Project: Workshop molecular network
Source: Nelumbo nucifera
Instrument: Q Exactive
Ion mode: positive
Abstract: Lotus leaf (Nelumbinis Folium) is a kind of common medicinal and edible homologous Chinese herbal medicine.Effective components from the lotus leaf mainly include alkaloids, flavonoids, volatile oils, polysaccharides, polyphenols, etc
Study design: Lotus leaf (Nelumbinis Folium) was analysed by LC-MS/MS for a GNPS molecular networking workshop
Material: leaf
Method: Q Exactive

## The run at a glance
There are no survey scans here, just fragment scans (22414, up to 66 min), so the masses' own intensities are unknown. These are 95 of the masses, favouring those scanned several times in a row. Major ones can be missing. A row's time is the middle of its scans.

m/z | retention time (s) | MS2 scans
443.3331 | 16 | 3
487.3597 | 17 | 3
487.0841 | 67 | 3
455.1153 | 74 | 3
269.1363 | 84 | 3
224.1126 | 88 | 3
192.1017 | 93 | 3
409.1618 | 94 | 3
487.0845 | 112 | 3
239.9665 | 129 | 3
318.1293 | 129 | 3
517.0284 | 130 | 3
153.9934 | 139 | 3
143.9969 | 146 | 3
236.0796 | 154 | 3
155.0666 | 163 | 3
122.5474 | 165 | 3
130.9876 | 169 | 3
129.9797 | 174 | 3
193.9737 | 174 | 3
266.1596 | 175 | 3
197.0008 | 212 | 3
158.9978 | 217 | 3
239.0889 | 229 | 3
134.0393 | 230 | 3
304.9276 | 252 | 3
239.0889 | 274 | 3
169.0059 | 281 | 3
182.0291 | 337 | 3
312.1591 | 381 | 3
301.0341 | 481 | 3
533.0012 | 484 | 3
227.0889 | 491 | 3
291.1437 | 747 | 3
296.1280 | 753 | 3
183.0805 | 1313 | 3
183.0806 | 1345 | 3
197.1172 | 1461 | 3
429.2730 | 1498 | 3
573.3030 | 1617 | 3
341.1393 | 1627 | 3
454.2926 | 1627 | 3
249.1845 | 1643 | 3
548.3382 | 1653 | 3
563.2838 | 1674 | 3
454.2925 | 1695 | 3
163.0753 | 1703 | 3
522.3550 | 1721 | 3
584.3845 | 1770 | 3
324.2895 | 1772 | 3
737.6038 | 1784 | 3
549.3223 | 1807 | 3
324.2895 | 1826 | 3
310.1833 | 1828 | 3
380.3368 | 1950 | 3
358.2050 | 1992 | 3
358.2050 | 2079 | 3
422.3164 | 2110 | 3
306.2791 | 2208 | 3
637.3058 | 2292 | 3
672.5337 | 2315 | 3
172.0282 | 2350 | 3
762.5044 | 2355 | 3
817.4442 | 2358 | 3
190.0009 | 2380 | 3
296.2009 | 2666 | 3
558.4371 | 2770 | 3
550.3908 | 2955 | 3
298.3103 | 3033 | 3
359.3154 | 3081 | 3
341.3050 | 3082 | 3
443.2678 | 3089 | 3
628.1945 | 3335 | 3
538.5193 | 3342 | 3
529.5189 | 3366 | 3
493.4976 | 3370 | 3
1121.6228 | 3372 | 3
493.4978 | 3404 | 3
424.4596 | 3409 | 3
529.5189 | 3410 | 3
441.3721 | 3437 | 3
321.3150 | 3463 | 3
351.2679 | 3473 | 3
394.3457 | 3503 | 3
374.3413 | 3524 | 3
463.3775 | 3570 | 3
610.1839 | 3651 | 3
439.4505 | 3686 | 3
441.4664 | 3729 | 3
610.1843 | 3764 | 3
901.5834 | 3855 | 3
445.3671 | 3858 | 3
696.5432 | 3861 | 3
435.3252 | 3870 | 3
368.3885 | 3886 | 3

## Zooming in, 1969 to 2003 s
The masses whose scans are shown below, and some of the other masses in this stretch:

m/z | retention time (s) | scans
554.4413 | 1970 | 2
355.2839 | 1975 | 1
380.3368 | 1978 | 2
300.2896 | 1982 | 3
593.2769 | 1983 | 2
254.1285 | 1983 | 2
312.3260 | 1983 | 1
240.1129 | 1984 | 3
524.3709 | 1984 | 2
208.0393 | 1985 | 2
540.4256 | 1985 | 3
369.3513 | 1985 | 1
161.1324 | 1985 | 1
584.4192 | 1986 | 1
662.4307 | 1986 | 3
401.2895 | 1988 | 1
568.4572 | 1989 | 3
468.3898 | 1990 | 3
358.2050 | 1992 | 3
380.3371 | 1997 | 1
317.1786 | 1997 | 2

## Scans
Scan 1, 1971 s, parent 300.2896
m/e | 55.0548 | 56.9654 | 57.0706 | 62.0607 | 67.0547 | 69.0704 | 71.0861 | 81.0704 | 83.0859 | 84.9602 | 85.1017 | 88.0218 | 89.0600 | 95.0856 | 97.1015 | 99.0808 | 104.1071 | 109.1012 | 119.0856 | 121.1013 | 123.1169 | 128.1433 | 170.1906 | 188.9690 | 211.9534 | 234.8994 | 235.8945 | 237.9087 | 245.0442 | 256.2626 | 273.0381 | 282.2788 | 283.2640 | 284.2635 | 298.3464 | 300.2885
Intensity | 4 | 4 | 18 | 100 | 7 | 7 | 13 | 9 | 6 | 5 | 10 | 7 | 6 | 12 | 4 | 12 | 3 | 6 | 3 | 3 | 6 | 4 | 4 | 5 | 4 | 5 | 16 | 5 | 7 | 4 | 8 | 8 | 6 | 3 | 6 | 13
NAE 16:0, C18H37NO2, [M+H]+; N-acylethanolamine by its class-specific fragments.
Assigned peaks: 57.0706 = C4H9+; 62.0607 = C2H8NO+; 67.0547 = C5H7+; 69.0704 = C5H9+; 71.0861 = C5H11+; 81.0704 = C6H9+; 83.0859 = C6H11+; 85.1017 = C6H13+; 95.0856 = C7H11+; 99.0808 = C6H11O+; 109.1012 = C8H13+; 123.1169 = C9H15+; 128.1433 = C8H18N+; 170.1906 = C11H24N+; 282.2788 = C18H36NO+ (loss of H2O); 283.2640 = C18H35O2+ (loss of NH3); 300.2885 = C18H38NO2+ (precursor)

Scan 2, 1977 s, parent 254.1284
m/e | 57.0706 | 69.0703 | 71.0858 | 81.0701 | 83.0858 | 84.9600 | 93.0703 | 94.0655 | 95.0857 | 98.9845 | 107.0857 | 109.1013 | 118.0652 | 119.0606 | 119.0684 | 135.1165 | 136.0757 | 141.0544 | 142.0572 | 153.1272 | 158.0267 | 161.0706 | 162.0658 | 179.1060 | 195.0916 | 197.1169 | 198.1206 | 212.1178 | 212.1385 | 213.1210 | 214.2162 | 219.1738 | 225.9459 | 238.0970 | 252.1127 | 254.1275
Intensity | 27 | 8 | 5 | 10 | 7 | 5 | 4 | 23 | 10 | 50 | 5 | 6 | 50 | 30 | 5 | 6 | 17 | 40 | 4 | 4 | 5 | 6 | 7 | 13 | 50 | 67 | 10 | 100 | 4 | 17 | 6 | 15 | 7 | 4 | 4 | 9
Likely formula C15H15N3O ([M+H]+, ion C15H16N3O+). Estimated probability 0.91.
Chance of each structure for C15H15N3O [M+H]+: 12% N-(N,N'-diphenylcarbamimidoyl)acetamide, CC(=O)NC(=Nc1ccccc1)Nc1ccccc1; 4% CC(=O)N(C(N)=Nc1ccccc1)c1ccccc1 (in silico); 84% not listed
Assigned peaks: 57.0706 = C4H9+; 69.0703 = C5H9+; 71.0858 = C5H11+; 81.0701 = C6H9+; 83.0858 = C6H11+; 94.0655 = C6H8N+; 95.0857 = C7H11+; 107.0857 = C8H11+; 118.0652 = C8H8N+; 119.0606 = C7H7N2+; 136.0757 = C8H10NO+; 161.0706 = C9H9N2O+ (loss of C6H7N); 162.0658 = C8H8N3O+ (loss of C7H8); 179.1060 = C9H13N3O+•; 195.0916 = C13H11N2+ (loss of C2H5NO); 212.1178 = C13H14N3+ (loss of C2H2O); 254.1275 = C15H16N3O+ (precursor)

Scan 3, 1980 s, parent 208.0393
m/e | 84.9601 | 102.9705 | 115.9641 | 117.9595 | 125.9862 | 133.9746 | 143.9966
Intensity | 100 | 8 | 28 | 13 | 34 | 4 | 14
Likely inorganic or metal-containing ion. This scan alone may not settle the call. Estimated probability 0.78.

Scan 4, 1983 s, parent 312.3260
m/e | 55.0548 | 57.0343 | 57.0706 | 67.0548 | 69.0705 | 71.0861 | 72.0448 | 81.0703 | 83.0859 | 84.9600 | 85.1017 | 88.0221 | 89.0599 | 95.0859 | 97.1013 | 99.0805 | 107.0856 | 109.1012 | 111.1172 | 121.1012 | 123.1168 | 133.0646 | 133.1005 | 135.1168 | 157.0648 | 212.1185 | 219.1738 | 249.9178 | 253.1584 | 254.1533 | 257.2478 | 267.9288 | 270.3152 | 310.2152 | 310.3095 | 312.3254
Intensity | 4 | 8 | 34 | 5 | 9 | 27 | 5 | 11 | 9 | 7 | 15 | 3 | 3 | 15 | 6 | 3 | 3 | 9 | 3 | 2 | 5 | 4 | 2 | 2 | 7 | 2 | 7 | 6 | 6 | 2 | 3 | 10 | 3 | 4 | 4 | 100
Likely formula C20H41NO ([M+H]+, ion C20H42NO+). Estimated probability 0.82.
Assigned peaks: 55.0548 = C4H7+; 57.0343 = C3H5O+; 57.0706 = C4H9+; 67.0548 = C5H7+; 69.0705 = C5H9+; 71.0861 = C5H11+; 72.0448 = C3H6NO+; 81.0703 = C6H9+; 83.0859 = C6H11+; 85.1017 = C6H13+; 95.0859 = C7H11+; 97.1013 = C7H13+; 99.0805 = C6H11O+; 107.0856 = C8H11+; 109.1012 = C8H13+; 111.1172 = C8H15+; 121.1012 = C9H13+; 123.1168 = C9H15+; 135.1168 = C10H15+; 270.3152 = C18H40N+ (loss of C2H2O); 312.3254 = C20H42NO+ (precursor)

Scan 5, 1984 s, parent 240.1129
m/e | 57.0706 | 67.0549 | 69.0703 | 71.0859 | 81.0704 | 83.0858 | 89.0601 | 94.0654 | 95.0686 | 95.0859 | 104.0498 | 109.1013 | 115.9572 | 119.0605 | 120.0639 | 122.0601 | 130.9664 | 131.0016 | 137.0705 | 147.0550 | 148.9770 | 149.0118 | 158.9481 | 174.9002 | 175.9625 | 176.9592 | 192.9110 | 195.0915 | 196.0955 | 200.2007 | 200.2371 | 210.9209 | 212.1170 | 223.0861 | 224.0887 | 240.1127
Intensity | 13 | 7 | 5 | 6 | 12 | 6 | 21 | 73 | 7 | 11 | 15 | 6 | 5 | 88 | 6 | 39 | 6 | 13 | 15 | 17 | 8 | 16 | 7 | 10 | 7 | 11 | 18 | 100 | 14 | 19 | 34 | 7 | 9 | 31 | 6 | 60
Likely formula C14H13N3O ([M+H]+, ion C14H14N3O+). Estimated probability 0.95.
Assigned peaks: 57.0706 = C4H9+; 67.0549 = C5H7+; 69.0703 = C5H9+; 81.0704 = C6H9+; 94.0654 = C6H8N+; 104.0498 = C7H6N+; 119.0605 = C7H7N2+; 122.0601 = C7H8NO+; 137.0705 = C7H9N2O+; 147.0550 = C8H7N2O+ (loss of C6H7N); 195.0915 = C13H11N2+ (loss of CH3NO); 223.0861 = C14H11N2O+ (loss of NH3); 240.1127 = C14H14N3O+ (precursor)

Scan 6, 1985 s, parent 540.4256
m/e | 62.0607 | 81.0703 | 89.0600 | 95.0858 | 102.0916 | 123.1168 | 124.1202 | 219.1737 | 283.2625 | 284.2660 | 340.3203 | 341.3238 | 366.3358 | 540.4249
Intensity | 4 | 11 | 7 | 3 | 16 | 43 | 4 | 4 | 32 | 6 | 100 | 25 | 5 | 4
Likely formula C31H57NO6 ([M+H]+, ion C31H58NO6+).

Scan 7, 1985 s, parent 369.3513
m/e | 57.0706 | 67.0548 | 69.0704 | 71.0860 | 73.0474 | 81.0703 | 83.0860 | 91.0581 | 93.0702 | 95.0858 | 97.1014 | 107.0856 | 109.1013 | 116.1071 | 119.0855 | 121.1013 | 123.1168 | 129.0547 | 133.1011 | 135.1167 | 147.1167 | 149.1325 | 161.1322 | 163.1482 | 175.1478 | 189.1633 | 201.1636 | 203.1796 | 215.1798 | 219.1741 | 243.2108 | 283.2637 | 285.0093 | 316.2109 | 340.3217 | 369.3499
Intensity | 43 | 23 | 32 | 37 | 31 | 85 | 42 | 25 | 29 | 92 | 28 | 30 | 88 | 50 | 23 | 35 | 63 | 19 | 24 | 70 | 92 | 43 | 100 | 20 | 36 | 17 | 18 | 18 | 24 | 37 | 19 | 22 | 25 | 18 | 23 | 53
[M+H-2H2O]+ of C27H48O2; a weak lead is 5-beta-cholestan-3-beta,6-beta-diol, CC(C)CCCC(C)C1CCC2C3CC(O)C4CC(O)CCC4(C)C3CCC12C or something close to it. Estimated probability 0.66. Likely class: Steroids and steroid derivatives.
Assigned peaks: 57.0706 = C4H9+; 67.0548 = C5H7+; 69.0704 = C5H9+; 71.0860 = C5H11+; 81.0703 = C6H9+; 83.0860 = C6H11+; 93.0702 = C7H9+; 95.0858 = C7H11+; 97.1014 = C7H13+; 107.0856 = C8H11+; 109.1013 = C8H13+; 119.0855 = C9H11+; 121.1013 = C9H13+; 123.1168 = C9H15+; 133.1011 = C10H13+; 135.1167 = C10H15+; 147.1167 = C11H15+; 149.1325 = C11H17+; 161.1322 = C12H17+; 163.1482 = C12H19+; 175.1478 = C13H19+; 189.1633 = C14H21+; 201.1636 = C15H21+; 203.1796 = C15H23+; 215.1798 = C16H23+; 243.2108 = C18H27+; 369.3499 = C27H45+ (precursor)

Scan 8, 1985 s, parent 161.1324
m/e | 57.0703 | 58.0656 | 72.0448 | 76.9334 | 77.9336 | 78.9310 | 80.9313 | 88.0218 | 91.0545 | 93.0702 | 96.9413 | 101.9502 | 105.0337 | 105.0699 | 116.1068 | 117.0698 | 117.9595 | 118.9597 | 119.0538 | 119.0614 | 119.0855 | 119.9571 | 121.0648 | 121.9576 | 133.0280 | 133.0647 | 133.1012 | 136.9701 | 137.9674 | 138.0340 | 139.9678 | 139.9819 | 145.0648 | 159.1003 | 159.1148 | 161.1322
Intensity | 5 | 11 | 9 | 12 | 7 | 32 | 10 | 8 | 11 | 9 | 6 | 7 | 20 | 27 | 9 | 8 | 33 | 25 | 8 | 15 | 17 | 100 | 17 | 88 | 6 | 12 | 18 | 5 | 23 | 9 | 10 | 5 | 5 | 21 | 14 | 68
The ion is C12H17+. May be an in-source fragment. Much of the strong signal is not assigned to this ion.

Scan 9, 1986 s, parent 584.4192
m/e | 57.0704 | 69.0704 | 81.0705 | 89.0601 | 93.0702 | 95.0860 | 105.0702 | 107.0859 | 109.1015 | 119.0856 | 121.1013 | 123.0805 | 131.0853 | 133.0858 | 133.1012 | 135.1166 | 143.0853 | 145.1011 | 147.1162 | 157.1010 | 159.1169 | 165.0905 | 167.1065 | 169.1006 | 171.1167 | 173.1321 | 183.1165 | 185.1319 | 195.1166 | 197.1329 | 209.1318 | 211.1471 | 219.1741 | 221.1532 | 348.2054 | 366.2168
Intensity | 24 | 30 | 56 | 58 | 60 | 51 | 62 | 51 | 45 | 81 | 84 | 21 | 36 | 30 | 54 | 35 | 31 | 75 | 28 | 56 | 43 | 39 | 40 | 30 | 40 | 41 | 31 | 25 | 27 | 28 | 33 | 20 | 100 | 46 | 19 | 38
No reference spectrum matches. Formula: undetermined. Fragments with one fitting formula: 171.1167 C13H15+, 159.1169 C12H15+, 157.1010 C12H13+, 145.1011 C11H13+, 143.0853 C11H11+, 135.1166 C10H15+, 133.1012 C10H13+, 133.0858 C6H13O3+, 131.0853 C10H11+, 123.0805 C8H11O+, 121.1013 C9H13+, 119.0856 C9H11+, 109.1015 C8H13+, 107.0859 C8H11+, 105.0702 C8H9+, 95.0860 C7H11+, 93.0702 C7H9+, 89.0601 C4H9O2+, 69.0704 C5H9+.

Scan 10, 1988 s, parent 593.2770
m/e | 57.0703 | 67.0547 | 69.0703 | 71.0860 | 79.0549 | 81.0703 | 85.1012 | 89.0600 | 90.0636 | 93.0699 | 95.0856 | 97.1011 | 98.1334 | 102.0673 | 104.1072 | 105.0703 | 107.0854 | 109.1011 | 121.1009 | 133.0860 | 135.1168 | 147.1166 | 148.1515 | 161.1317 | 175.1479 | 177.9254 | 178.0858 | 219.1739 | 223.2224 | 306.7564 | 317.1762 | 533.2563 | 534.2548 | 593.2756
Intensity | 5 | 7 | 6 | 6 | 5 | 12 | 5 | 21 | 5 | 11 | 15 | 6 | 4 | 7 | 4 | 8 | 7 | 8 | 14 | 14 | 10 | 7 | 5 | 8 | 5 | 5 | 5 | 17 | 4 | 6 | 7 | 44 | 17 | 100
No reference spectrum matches. Formula: undetermined. Mass differences fit C2H4O2 to 533.2563. Fragments with one fitting formula: 147.1166 C11H15+, 135.1168 C10H15+, 133.0860 C6H13O3+, 121.1009 C9H13+, 109.1011 C8H13+, 107.0854 C8H11+, 105.0703 C8H9+, 104.1072 C5H14NO+, 97.1011 C7H13+, 95.0856 C7H11+, 93.0699 C7H9+, 89.0600 C4H9O2+, 85.1012 C6H13+, 81.0703 C6H9+, 71.0860 C5H11+, 69.0703 C5H9+, 67.0547 C5H7+, 57.0703 C4H9+.

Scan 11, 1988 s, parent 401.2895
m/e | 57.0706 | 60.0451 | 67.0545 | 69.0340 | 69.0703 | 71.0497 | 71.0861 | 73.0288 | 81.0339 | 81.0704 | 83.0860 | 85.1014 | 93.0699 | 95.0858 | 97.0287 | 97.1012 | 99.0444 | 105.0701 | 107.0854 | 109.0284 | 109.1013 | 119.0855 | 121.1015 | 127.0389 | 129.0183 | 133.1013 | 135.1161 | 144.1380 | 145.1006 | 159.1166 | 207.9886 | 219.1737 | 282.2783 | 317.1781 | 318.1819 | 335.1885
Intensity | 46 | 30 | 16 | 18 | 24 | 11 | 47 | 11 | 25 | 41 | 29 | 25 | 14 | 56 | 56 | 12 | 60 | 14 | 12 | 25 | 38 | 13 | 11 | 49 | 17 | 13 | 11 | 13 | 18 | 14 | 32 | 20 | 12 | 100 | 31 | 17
Tentative composition C22H41O6+. Estimated probability 0.61.
Assigned peaks: 57.0706 = C4H9+; 67.0545 = C5H7+; 69.0340 = C4H5O+; 69.0703 = C5H9+; 71.0497 = C4H7O+; 71.0861 = C5H11+; 73.0288 = C3H5O2+; 81.0339 = C5H5O+; 81.0704 = C6H9+; 83.0860 = C6H11+; 85.1014 = C6H13+; 93.0699 = C7H9+; 95.0858 = C7H11+; 97.0287 = C5H5O2+; 97.1012 = C7H13+; 99.0444 = C5H7O2+; 105.0701 = C8H9+; 107.0854 = C8H11+; 109.0284 = C6H5O2+; 109.1013 = C8H13+; 119.0855 = C9H11+; 121.1015 = C9H13+; 127.0389 = C6H7O3+; 129.0183 = C5H5O4+; 133.1013 = C10H13+; 135.1161 = C10H15+; 145.1006 = C11H13+; 159.1166 = C12H15+; 219.1737 = C15H23O+

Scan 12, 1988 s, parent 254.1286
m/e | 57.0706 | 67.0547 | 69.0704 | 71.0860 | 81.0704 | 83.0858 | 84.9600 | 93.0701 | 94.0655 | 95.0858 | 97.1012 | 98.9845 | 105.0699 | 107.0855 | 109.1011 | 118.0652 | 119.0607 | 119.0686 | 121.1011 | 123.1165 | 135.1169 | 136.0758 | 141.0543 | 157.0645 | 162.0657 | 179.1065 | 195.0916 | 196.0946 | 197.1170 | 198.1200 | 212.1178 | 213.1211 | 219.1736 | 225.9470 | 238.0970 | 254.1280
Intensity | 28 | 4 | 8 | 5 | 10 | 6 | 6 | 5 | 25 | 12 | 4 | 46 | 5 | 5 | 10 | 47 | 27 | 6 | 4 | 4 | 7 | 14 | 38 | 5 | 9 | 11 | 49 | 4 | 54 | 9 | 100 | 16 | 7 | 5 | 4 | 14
Likely formula C15H15N3O ([M+H]+, ion C15H16N3O+). Estimated probability 0.92.
Chance of each structure for C15H15N3O [M+H]+: 12% N-(N,N'-diphenylcarbamimidoyl)acetamide, CC(=O)NC(=Nc1ccccc1)Nc1ccccc1; 4% CC(=O)N(C(N)=Nc1ccccc1)c1ccccc1 (in silico); 84% not listed
Assigned peaks: 57.0706 = C4H9+; 67.0547 = C5H7+; 69.0704 = C5H9+; 71.0860 = C5H11+; 81.0704 = C6H9+; 83.0858 = C6H11+; 93.0701 = C7H9+; 94.0655 = C6H8N+; 95.0858 = C7H11+; 105.0699 = C8H9+; 107.0855 = C8H11+; 118.0652 = C8H8N+; 119.0607 = C7H7N2+; 121.1011 = C9H13+; 136.0758 = C8H10NO+; 157.0645 = C11H9O+ (loss of C4H7N3); 162.0657 = C8H8N3O+ (loss of C7H8); 179.1065 = C9H13N3O+•; 195.0916 = C13H11N2+ (loss of C2H5NO); 212.1178 = C13H14N3+ (loss of C2H2O); 238.0970 = C14H12N3O+ (loss of CH4); 254.1280 = C15H16N3O+ (precursor)

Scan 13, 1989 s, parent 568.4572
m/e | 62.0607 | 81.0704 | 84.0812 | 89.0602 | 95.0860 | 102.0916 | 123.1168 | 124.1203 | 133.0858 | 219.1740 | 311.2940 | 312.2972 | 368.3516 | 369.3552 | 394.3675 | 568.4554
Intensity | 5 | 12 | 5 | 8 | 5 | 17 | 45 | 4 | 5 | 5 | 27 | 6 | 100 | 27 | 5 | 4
Likely formula C33H61NO6 ([M+H]+, ion C33H62NO6+). Estimated probability 0.94. Likely class: Fatty Acyls.
Chance of each structure for C33H61NO6 [M+H]+: 22% CCCCCCCCCCCCCCCCCC(=O)OCCN1C(C)(C)CC(OC(=O)CCC(=O)O)CC1(C)C (in silico); 78% not listed
Assigned peaks: 62.0607 = C2H8NO+; 81.0704 = C6H9+; 84.0812 = C5H10N+; 95.0860 = C7H11+; 102.0916 = C5H12NO+; 123.1168 = C9H15+; 219.1740 = C15H23O+; 311.2940 = C20H39O2+; 368.3516 = C23H46NO2+; 394.3675 = C25H48NO2+; 568.4554 = C33H62NO6+ (precursor)

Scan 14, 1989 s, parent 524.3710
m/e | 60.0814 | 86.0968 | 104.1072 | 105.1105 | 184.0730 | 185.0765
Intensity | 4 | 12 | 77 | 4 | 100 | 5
Lipid: LPC 18:0 (C26H54NO7P, [M+H]+).
Assigned peaks: 60.0814 = C3H10N+; 86.0968 = C5H12N+; 104.1072 = C5H14NO+; 184.0730 = C5H15NO4P+

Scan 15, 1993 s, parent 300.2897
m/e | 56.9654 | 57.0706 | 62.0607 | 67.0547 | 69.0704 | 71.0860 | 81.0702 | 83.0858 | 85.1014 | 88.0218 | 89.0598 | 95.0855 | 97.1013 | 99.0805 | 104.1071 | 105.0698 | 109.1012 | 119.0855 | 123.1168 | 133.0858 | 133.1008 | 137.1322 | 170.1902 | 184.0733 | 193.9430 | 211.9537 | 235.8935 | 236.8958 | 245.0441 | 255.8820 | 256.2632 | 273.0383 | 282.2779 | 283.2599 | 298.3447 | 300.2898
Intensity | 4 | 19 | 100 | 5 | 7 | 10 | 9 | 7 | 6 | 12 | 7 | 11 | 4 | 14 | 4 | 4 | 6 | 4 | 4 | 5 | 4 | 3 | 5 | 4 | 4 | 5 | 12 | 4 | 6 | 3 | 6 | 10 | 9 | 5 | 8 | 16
Lipid: NAE 16:0 (C18H37NO2, [M+H]+).
Assigned peaks: 57.0706 = C4H9+; 62.0607 = C2H8NO+; 67.0547 = C5H7+; 69.0704 = C5H9+; 71.0860 = C5H11+; 81.0702 = C6H9+; 83.0858 = C6H11+; 85.1014 = C6H13+; 95.0855 = C7H11+; 97.1013 = C7H13+; 99.0805 = C6H11O+; 109.1012 = C8H13+; 119.0855 = C9H11+; 123.1168 = C9H15+; 170.1902 = C11H24N+; 256.2632 = C16H34NO+ (loss of C2H4O); 300.2898 = C18H38NO2+ (precursor)

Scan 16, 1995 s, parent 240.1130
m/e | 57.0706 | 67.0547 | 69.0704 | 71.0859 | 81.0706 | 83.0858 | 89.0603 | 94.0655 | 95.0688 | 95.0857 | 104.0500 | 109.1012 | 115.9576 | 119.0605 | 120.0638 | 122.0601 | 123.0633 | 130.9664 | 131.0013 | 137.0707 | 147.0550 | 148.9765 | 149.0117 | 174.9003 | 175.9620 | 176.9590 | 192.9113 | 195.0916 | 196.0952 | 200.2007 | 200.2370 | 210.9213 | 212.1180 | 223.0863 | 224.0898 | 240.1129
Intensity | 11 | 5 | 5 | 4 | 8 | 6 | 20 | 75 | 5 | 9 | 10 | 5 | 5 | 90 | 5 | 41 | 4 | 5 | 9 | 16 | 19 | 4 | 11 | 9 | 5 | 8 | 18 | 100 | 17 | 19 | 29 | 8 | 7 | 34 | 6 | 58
Likely formula C14H13N3O ([M+H]+, ion C14H14N3O+). Estimated probability 0.95.
Assigned peaks: 57.0706 = C4H9+; 67.0547 = C5H7+; 69.0704 = C5H9+; 81.0706 = C6H9+; 94.0655 = C6H8N+; 104.0500 = C7H6N+; 119.0605 = C7H7N2+; 122.0601 = C7H8NO+; 137.0707 = C7H9N2O+; 147.0550 = C8H7N2O+ (loss of C6H7N); 195.0916 = C13H11N2+ (loss of CH3NO); 212.1180 = C13H14N3+ (loss of CO); 223.0863 = C14H11N2O+ (loss of NH3); 240.1129 = C14H14N3O+ (precursor)

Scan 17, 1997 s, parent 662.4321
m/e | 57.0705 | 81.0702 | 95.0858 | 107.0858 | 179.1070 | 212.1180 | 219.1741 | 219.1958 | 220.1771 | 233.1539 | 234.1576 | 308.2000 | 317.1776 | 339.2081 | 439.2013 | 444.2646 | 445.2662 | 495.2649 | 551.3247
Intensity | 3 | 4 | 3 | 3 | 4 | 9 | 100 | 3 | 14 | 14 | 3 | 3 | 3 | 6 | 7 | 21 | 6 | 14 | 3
Tentative composition C30H64NO14+. This spectrum alone may not be enough to confirm it. Estimated probability 0.55.
Assigned peaks: 179.1070 = C11H15O2+; 219.1741 = C15H23O+; 233.1539 = C15H21O2+

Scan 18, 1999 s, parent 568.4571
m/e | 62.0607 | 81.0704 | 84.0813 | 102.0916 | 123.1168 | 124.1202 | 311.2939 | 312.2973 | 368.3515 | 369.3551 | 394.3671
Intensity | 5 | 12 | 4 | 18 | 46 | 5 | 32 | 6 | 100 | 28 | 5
Likely formula C33H61NO6 ([M+H]+, ion C33H62NO6+).

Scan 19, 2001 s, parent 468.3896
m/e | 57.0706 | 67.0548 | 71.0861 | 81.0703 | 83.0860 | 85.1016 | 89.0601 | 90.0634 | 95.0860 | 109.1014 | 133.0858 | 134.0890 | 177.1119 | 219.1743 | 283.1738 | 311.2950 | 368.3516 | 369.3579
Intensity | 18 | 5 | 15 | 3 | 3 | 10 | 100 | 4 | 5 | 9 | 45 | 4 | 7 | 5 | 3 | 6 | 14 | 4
[M+NH4]+ of C24H50O7; a weak lead is Hexaethylene glycol monododecyl ether, CCCCCCCCCCCCOCCOCCOCCOCCOCCOCCO or something close to it. Estimated probability 0.52. Likely class: Organooxygen compounds.
Chance of each structure for C24H50O7 [M+NH4]+: 33% Hexaethylene glycol monododecyl ether, CCCCCCCCCCCCOCCOCCOCCOCCOCCOCCO; 67% not listed
Assigned peaks: 57.0706 = C4H9+; 67.0548 = C5H7+; 71.0861 = C5H11+; 85.1016 = C6H13+; 95.0860 = C7H11+; 109.1014 = C8H13+; 219.1743 = C15H23O+

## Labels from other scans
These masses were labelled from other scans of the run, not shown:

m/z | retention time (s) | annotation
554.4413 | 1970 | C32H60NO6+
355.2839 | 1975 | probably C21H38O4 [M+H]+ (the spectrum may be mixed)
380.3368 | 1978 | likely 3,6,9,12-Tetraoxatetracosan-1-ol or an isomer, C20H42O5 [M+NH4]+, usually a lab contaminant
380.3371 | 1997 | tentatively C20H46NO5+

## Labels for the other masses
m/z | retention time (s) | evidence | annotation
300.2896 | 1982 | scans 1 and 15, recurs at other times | NAE 16:0, C18H37NO2 [M+H]+ (perhaps background, or a peak's tail)
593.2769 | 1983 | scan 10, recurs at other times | unlabelled (perhaps background, or a peak's tail)
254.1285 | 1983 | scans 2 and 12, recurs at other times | probably C15H15N3O [M+H]+ (perhaps background, or a peak's tail)
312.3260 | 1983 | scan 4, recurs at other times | probably C20H41NO [M+H]+ (perhaps background, or a peak's tail)
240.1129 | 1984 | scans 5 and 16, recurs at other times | probably C14H13N3O [M+H]+ (perhaps background, or a peak's tail)
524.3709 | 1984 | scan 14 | LPC 18:0, C26H54NO7P [M+H]+
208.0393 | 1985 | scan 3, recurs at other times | probably an inorganic or metal-containing ion (perhaps background, or a peak's tail)
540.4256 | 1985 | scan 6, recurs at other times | probably C31H57NO6 [M+H]+ (perhaps background, or a peak's tail)
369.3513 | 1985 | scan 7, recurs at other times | tentatively 5-beta-cholestan-3-beta,6-beta-diol or an isomer, C27H48O2 [M+H-2H2O]+ (perhaps background, or a peak's tail)
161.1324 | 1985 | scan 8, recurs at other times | probably C12H17+ (the spectrum may be mixed) (perhaps background, or a peak's tail)
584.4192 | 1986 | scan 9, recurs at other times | unlabelled (perhaps background, or a peak's tail)
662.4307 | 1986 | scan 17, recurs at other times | tentatively C30H64NO14+ (perhaps background, or a peak's tail)
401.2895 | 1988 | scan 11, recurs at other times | tentatively C22H41O6+ (perhaps background, or a peak's tail)
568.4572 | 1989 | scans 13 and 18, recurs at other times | probably C33H61NO6 [M+H]+ (perhaps background, or a peak's tail)
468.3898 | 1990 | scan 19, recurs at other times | tentatively Hexaethylene glycol monododecyl ether or an isomer, C24H50O7 [M+NH4]+, usually a lab contaminant (perhaps background, or a peak's tail)
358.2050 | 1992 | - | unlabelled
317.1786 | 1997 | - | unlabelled